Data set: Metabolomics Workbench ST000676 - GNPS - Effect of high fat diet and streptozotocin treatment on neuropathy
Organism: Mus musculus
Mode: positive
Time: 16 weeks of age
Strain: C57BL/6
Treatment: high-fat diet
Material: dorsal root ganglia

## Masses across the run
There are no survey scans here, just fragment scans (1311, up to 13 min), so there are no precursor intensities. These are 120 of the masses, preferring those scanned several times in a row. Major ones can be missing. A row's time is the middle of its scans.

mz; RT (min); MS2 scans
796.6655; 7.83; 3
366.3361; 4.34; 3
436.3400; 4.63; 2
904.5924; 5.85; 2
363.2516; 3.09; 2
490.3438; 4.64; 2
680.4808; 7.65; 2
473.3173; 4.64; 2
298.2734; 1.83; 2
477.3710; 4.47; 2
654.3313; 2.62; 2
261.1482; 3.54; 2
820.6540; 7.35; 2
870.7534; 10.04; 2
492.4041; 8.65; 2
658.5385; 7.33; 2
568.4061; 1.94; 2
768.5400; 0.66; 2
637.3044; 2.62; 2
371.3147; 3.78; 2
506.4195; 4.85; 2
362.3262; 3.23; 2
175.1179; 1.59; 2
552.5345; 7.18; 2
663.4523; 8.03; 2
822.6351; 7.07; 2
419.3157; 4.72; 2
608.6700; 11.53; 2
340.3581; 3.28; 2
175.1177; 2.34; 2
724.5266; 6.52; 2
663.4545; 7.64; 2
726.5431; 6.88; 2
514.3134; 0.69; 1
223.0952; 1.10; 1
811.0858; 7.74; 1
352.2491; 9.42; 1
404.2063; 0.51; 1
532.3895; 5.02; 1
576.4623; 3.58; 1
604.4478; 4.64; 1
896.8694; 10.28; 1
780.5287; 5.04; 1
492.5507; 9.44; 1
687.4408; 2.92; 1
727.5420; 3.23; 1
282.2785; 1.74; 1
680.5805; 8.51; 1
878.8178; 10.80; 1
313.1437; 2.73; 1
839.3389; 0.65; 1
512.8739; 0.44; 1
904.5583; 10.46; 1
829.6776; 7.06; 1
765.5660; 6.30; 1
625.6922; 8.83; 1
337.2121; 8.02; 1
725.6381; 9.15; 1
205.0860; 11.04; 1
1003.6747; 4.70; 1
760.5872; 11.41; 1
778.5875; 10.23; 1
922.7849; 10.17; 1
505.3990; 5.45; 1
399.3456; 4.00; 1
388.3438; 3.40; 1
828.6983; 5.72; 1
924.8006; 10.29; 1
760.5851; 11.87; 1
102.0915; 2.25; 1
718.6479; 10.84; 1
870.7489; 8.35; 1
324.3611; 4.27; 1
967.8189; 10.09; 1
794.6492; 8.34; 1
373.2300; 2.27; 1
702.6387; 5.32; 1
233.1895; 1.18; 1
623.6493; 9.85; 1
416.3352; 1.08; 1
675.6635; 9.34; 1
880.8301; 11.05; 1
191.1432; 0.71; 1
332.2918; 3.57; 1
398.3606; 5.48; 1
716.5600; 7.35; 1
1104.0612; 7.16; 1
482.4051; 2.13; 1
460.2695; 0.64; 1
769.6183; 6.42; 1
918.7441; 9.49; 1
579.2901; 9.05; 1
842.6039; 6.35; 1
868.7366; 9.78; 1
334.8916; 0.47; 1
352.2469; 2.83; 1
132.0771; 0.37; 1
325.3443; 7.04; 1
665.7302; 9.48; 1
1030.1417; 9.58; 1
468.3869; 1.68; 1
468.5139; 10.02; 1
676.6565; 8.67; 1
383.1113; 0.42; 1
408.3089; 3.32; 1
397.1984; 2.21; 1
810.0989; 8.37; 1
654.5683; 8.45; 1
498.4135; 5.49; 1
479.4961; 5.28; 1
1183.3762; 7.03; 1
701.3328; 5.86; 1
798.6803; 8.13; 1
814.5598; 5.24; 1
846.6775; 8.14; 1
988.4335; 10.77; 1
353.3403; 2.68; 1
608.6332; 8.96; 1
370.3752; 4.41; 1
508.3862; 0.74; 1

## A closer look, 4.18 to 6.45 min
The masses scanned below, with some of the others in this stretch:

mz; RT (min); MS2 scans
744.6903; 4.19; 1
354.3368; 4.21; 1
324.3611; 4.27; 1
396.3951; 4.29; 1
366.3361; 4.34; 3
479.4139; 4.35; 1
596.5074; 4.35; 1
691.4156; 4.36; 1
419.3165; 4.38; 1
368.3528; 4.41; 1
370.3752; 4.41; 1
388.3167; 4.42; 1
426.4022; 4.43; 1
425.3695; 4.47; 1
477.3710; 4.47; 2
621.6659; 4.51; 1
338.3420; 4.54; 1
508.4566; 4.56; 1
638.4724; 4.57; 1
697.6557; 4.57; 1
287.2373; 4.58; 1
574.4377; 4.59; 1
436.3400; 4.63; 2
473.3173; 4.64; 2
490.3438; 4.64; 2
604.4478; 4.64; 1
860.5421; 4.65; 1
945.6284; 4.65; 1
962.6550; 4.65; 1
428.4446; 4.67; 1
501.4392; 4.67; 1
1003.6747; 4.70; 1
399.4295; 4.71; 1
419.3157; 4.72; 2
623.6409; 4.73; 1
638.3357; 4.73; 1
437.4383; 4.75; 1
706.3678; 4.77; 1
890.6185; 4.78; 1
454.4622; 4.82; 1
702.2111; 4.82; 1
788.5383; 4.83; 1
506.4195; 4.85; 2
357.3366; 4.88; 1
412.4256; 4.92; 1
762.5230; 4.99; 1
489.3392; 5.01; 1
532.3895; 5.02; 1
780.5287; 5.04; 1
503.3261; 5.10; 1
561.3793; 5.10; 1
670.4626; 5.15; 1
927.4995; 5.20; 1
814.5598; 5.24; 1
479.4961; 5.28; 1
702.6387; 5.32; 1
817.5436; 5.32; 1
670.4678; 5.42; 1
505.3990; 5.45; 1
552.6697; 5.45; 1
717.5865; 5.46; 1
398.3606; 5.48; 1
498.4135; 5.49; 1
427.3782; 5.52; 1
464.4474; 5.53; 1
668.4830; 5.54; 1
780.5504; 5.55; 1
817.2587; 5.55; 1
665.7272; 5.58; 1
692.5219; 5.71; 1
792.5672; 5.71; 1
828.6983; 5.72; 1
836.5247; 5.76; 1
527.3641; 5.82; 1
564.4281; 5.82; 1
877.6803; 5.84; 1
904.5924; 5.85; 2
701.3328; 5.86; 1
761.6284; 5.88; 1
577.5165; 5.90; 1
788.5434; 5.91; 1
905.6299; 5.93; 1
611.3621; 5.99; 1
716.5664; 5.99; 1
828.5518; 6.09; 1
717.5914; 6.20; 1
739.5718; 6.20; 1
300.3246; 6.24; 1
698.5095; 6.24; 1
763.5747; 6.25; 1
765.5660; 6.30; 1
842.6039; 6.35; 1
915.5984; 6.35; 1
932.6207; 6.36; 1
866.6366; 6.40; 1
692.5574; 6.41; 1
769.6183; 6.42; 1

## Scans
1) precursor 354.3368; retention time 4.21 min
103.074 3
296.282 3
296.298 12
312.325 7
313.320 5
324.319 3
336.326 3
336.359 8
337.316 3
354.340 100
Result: Mass differences fit H2O to 336.326, C2H2O to 312.325.

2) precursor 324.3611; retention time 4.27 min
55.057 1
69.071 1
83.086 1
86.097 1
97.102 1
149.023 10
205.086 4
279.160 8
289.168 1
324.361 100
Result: Best ion formula, uncertain: C22H46N+. The call may need more than this one scan.

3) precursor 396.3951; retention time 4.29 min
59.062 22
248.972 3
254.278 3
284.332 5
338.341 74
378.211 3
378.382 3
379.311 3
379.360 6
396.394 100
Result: Candidate ion formulas, none certain: C24H50N3O+, score 0.22.

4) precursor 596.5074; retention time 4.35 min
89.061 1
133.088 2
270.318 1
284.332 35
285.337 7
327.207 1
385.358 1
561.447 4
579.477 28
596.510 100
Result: Best ion formula, uncertain: C32H70NO8+. This scan alone may not settle the call.

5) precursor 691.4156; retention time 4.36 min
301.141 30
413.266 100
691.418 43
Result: Best ion formula, uncertain: C40H60NaO8+. This scan alone may not settle the call.

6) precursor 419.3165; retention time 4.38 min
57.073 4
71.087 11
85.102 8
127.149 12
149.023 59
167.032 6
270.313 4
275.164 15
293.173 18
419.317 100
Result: Ion C26H43O4+, likely [M+H]+ of C26H42O4; structure open. Class: Benzene and substituted derivatives. This scan alone may not settle the call.
Candidates for C26H42O4 [M+H]+, with the chance of each:
Diisononyl phthalate, CC(C)CCCCCCOC(=O)c1ccccc1C(=O)OCCCCCCC(C)C, p=12%
2-(15-methylheptadecoxycarbonyl)benzoic acid, CCC(C)CCCCCCCCCCCCCCOC(=O)c1ccccc1C(=O)O, p=11%
2-(16-methylheptadecoxycarbonyl)benzoic acid, CC(C)CCCCCCCCCCCCCCCOC(=O)c1ccccc1C(=O)O, p=8%
bis(4,5-dimethylheptyl) benzene-1,2-dicarboxylate, CCC(C)C(C)CCCOC(=O)c1ccccc1C(=O)OCCCC(C)C(C)CC, p=6%
CCCCCCCCCCCCOC(=O)c1ccccc1C(=O)OC(C)C(C)(C)C, p=4%
other, p=59%
Fragment ions:
149.023 C8H5O3+
167.032 C8H7O4+
275.164 C17H23O3+
293.173 C17H25O4+
419.317 C26H43O4+ (precursor)

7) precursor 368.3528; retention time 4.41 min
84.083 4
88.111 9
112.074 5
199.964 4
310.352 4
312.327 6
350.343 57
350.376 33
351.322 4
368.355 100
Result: Ion C23H46NO2+, likely [M+H]+ of C23H45NO2; structure open.
Candidates for C23H45NO2 [M+H]+, with the chance of each:
CCCCCCC(O)CCCCCCCCCCC(=O)N1CCCCC1 (in silico), p=6%
CCCCCCCCCCCCCCCC(O)CC(=O)N1CCCCC1 (in silico), p=3%
other, p=91%
Fragment ions:
88.111 C5H14N+
112.074 C6H10NO+
312.327 C20H42NO+ (loss of C3H4O)
350.343 C23H44NO+ (loss of H2O)
368.355 C23H46NO2+ (precursor)

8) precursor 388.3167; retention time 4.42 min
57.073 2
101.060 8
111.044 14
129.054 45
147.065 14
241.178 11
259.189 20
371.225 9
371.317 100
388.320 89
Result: Best ion formula, uncertain: C23H43NNaO2+. This ion alone may not settle the call.
Fragment ions:
101.060 C5H9O2+
111.044 C6H7O2+
388.320 C23H43NNaO2+ (precursor)

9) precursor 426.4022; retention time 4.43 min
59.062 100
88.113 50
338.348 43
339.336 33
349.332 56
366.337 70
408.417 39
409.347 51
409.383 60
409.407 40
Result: Fragments with one fitting formula: 88.113 C5H14N+.

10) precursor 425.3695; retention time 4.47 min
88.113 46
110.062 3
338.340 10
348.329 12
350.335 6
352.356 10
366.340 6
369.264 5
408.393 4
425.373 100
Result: Mass differences fit C2H5NO2 to 350.335. Fragments with one fitting formula: 88.113 C5H14N+.

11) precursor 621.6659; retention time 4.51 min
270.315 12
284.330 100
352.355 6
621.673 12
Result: Best ion formula, uncertain: C41H85N2O+.
Fragment ions:
270.315 C18H40N+
284.330 C19H42N+
352.355 C23H46NO+

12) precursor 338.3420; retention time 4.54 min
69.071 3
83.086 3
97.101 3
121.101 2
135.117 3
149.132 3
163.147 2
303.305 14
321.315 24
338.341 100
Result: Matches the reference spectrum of FA 22:1 amide: C22H43NO, ion [M+H]+. The chain is known only by its carbons and double bonds. (fatty acid amide).
Fragment ions:
83.086 C6H11+
97.101 C7H13+
121.101 C9H13+
135.117 C10H15+
149.132 C11H17+
163.147 C12H19+
303.305 C22H39+ (loss of H2O + NH3)
321.315 C22H41O+ (loss of NH3)
338.341 C22H44NO+ (precursor)

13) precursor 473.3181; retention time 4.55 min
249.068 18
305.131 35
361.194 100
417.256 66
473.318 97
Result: Best ion formula, uncertain: C29H46O3P+. Class: Benzene and substituted derivatives.
Fragment ions:
305.131 C17H22O3P+
361.194 C21H30O3P+
417.256 C25H38O3P+ (loss of C4H8)
473.318 C29H46O3P+ (precursor)

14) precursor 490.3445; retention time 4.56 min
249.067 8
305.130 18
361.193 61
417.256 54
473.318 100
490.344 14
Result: Best ion formula, uncertain: C29H49NO3P+. Class: Benzene and substituted derivatives.
Fragment ions:
249.067 C13H14O3P+
305.130 C17H22O3P+
361.193 C21H30O3P+
417.256 C25H38O3P+ (loss of C4H11N)
473.318 C29H46O3P+ (loss of NH3)
490.344 C29H49NO3P+ (precursor)

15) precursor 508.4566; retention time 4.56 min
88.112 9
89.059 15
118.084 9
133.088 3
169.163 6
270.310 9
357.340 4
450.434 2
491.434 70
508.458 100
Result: Candidate ion formulas, none certain: C32H59N3Na+, score 0.74. The first would be C32H59N3 as [M+Na]+. Assuming C32H59N3Na+: fragments: 491.434 C32H56N2Na+, 88.112 C5H14N+.

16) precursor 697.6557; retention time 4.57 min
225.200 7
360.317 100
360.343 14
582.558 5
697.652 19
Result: Appears at about the same time as scan 12, and the two masses fit one molecule, C22H43NO, as [M+H]+ there and [2M+Na]+ here. That would make the ion C44H86N2NaO2+.

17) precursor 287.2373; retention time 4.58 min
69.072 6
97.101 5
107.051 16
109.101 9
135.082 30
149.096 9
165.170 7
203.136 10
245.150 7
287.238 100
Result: Composition C20H31O+; not identified further. This scan alone may not settle the call.

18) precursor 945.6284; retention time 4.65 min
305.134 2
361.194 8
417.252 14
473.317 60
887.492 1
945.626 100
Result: Best ion formula, uncertain: C58H91O6P2+.

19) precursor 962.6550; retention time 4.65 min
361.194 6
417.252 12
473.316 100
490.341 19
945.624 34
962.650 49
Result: Best ion formula, uncertain: C58H94NO6P2+. Class: Benzene and substituted derivatives. This ion alone may not settle the call.
Fragment ions:
945.624 C58H91O6P2+ (loss of NH3)
962.650 C58H94NO6P2+ (precursor)

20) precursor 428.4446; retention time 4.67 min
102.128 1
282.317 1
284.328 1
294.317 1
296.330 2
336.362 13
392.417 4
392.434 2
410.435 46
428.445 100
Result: Candidate ion formulas, none certain: C27H58NO2+, score 0.86. The first would be C27H57NO2 as [M+H]+. Mass differences fit H2O to 410.435.

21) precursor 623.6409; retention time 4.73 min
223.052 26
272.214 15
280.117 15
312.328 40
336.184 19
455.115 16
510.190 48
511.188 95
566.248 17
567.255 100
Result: Best ion formula, uncertain: C40H83N2O2+. This scan alone may not settle the call.

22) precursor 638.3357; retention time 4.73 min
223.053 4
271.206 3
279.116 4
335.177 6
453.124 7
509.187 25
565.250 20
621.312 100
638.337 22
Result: Best ion formula, uncertain: C33H54NO7P2+.
Candidates for C33H50O7P2 [M+NH4]+, with the chance of each:
CC(C)(C)c1ccc(OP2OCC3(CO2)COP(=O)(Oc2ccc(C(C)(C)C)cc2C(C)(C)C)OC3)c(C(C)(C)C)c1, p=39%
other, p=61%
Fragment ions:
453.124 C21H27O7P2+
509.187 C25H35O7P2+
565.250 C29H43O7P2+ (loss of C4H11N)
621.312 C33H51O7P2+ (loss of NH3)
638.337 C33H54NO7P2+ (precursor)

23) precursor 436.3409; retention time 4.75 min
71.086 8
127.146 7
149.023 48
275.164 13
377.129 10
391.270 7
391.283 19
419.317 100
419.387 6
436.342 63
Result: Likely Diisononyl phthalate, CC(C)CCCCCCOC(=O)c1ccccc1C(=O)OCCCCCCC(C)C or a close isomer (C26H42O4, [M+NH4]+). Class: Benzene and substituted derivatives.
Fragment ions:
71.086 C5H11+
149.023 C8H5O3+
391.283 C24H39O4+ (loss of C2H7N)
419.317 C26H43O4+ (loss of NH3)
436.342 C26H46NO4+ (precursor)

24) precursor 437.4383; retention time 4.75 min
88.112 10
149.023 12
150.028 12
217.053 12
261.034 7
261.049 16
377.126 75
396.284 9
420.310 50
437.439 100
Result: Fragments with one fitting formula: 88.112 C5H14N+.

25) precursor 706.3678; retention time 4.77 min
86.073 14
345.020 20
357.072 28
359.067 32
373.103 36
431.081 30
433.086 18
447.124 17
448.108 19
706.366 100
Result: Formula only (level 4): C41H45F2N7O2, [M+H]+.
Fragment ions:
447.124 C27H16FN4O2+
448.108 C25H12F2N7+
706.366 C41H46F2N7O2+ (precursor)

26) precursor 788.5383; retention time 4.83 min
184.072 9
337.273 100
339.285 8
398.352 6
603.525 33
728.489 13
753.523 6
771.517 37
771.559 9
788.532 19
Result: Composition C42H79NO10P+; not identified further. Class: Glycerophospholipids.
Fragment ions:
184.072 C5H15NO4P+
337.273 C21H37O3+
728.489 C39H71NO9P+ (loss of C3H8O)
771.517 C42H76O10P+ (loss of NH3)

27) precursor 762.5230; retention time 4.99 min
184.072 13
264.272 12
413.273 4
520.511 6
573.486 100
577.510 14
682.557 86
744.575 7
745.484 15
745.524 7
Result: Level 4: C40H77NO10P+.
Fragment ions:
184.072 C5H15NO4P+
573.486 C37H65O4+
682.557 C40H76NO7+ (loss of HPO3)

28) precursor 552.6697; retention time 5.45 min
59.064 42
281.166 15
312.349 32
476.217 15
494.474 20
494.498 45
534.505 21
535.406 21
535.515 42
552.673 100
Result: No annotation.

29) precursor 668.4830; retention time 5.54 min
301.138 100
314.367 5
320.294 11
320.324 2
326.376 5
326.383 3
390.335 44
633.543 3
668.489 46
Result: Candidate ion formulas, none certain: C36H66N3O8+, score 0.11.

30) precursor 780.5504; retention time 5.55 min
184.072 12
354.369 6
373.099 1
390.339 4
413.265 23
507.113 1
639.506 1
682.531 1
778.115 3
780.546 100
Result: Lipid: PC 36:5 (C44H78NO8P, [M+H]+).
Fragment ions:
184.072 C5H15NO4P+
682.531 C43H73NO3P+
780.546 C44H79NO8P+ (precursor)

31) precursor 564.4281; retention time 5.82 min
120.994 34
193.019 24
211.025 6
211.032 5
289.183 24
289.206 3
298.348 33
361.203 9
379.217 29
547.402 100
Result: Composition C30H62NO6S+; not identified further.
Fragment ions:
211.025 C6H11O6S+
289.183 C15H29O3S+
298.348 C20H44N+
379.217 C18H35O6S+
547.402 C30H59O6S+ (loss of NH3)

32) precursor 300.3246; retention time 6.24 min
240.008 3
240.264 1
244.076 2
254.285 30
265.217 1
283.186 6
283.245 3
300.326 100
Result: Candidate ion formulas, none certain: C19H42NO+, score 0.39.

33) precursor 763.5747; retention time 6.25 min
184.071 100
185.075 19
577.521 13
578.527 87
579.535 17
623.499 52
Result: Best ion formula, uncertain: C42H81N2NaO6P+. This ion alone may not settle the call.

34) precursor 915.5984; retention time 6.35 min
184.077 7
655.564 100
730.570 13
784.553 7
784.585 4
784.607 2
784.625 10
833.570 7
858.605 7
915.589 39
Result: Ion C49H88O13P+, likely [M+H]+ of C49H87O13P; structure open.
Fragment ions:
655.564 C43H75O4+
915.589 C49H88O13P+ (precursor)

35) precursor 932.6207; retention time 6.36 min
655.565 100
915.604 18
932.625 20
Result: Elutes with scan 34, and together they fit one molecule, C49H87O13P, as [M+H]+ there and [M+NH4]+ here. Lipid: PI 40:4 (C49H87O13P, [M+NH4]+).
Fragment ions:
655.565 C43H75O4+
932.625 C49H91NO13P+ (precursor)

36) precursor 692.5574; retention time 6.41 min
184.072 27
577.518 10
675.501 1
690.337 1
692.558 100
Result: Likely the lipid PC O-30:0 (C38H78NO7P, [M+H]+).
Fragment ions:
184.072 C5H15NO4P+
577.518 C37H69O4+
692.558 C38H79NO7P+ (precursor)

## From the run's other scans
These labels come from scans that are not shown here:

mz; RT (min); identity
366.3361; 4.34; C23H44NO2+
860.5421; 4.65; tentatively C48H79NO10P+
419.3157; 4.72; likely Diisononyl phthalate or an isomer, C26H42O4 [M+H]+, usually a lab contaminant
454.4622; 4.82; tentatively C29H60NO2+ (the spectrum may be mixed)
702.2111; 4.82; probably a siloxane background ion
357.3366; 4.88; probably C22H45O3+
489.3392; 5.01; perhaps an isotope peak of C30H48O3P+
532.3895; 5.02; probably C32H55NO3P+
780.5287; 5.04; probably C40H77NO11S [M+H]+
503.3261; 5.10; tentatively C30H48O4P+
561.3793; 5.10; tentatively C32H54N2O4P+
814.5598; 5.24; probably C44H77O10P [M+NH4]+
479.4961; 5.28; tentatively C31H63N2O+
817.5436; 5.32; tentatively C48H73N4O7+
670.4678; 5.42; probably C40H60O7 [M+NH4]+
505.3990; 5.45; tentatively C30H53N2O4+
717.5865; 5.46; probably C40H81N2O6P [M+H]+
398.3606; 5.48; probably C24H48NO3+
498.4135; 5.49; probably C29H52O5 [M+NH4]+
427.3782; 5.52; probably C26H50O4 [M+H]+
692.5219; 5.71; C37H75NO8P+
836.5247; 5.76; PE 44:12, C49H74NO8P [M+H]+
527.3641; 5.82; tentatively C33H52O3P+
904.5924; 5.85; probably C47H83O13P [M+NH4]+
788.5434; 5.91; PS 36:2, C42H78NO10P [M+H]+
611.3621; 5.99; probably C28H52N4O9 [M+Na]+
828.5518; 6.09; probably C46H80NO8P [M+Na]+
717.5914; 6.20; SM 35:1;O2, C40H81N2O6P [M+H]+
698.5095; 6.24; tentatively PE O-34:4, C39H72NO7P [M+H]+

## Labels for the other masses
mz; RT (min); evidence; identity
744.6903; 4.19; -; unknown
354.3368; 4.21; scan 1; unknown
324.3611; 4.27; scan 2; tentatively C22H46N+
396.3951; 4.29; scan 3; unknown
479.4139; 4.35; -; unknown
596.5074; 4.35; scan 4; tentatively C32H70NO8+
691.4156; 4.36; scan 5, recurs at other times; tentatively C40H60NaO8+ (perhaps background, or a peak's tail)
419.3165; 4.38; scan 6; probably C26H42O4 [M+H]+
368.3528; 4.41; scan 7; probably C23H45NO2 [M+H]+
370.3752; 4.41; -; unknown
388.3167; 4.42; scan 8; tentatively C23H43NNaO2+
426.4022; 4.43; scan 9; unknown
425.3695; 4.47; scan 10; unknown
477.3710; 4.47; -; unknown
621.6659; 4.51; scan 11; tentatively C41H85N2O+
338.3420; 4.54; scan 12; putatively FA 22:1 amide, C22H43NO [M+H]+, usually a lab contaminant
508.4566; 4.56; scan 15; unknown
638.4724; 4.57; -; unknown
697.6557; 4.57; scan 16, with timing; probably [2M+Na]+ of the molecule that gives 338.3420 (putatively FA 22:1 amide), usually a lab contaminant
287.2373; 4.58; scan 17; probably C20H31O+
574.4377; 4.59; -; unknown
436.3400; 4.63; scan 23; likely Diisononyl phthalate or an isomer, C26H42O4 [M+NH4]+, usually a lab contaminant
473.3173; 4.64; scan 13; tentatively C29H46O3P+
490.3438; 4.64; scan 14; tentatively C29H49NO3P+
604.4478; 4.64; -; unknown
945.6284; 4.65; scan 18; tentatively C58H91O6P2+
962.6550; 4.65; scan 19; tentatively C58H94NO6P2+
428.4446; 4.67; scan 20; unknown
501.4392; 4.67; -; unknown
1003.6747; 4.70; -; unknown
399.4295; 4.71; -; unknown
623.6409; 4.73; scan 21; tentatively C40H83N2O2+
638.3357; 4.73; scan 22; tentatively C33H54NO7P2+
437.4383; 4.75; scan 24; unknown
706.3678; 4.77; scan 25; probably C41H45F2N7O2 [M+H]+
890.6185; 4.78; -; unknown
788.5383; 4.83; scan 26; C42H79NO10P+
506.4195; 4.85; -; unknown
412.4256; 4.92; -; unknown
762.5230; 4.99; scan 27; C40H77NO10P+
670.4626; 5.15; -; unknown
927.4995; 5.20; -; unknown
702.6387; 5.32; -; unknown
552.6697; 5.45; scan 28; unknown
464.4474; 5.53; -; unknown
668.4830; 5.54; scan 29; unknown
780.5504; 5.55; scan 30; PC 36:5, C44H78NO8P [M+H]+
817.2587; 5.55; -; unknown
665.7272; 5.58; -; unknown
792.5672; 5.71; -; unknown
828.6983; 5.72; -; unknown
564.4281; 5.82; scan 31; C30H62NO6S+
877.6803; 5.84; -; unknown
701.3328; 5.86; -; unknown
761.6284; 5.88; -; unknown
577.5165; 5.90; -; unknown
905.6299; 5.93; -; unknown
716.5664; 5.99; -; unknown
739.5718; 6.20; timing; probably [M+Na]+ of the molecule that gives 717.5914 (SM 35:1;O2)
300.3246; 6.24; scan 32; unknown
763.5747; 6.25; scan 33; tentatively C42H81N2NaO6P+
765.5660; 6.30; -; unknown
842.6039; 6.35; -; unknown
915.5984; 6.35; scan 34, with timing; probably [M+H]+ of the molecule that gives 932.6207 (PI 40:4)
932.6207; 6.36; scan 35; PI 40:4, C49H87O13P [M+NH4]+
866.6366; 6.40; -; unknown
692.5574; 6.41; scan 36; likely PC O-30:0, C38H78NO7P [M+H]+
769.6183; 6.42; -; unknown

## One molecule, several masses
- At 4.54 min, 2 masses probably come from one molecule, putatively FA 22:1 amide (C22H43NO), usually a lab contaminant: 338.3420 [M+H]+ and 697.6557 [2M+Na]+.
- At 6.20 min, 2 masses probably come from one molecule, SM 35:1;O2 (C40H81N2O6P): 717.5914 [M+H]+ and 739.5718 [M+Na]+.
- At 6.36 min, 2 masses probably come from one molecule, PI 40:4 (C49H87O13P): 932.6207 [M+NH4]+ and 915.5984 [M+H]+.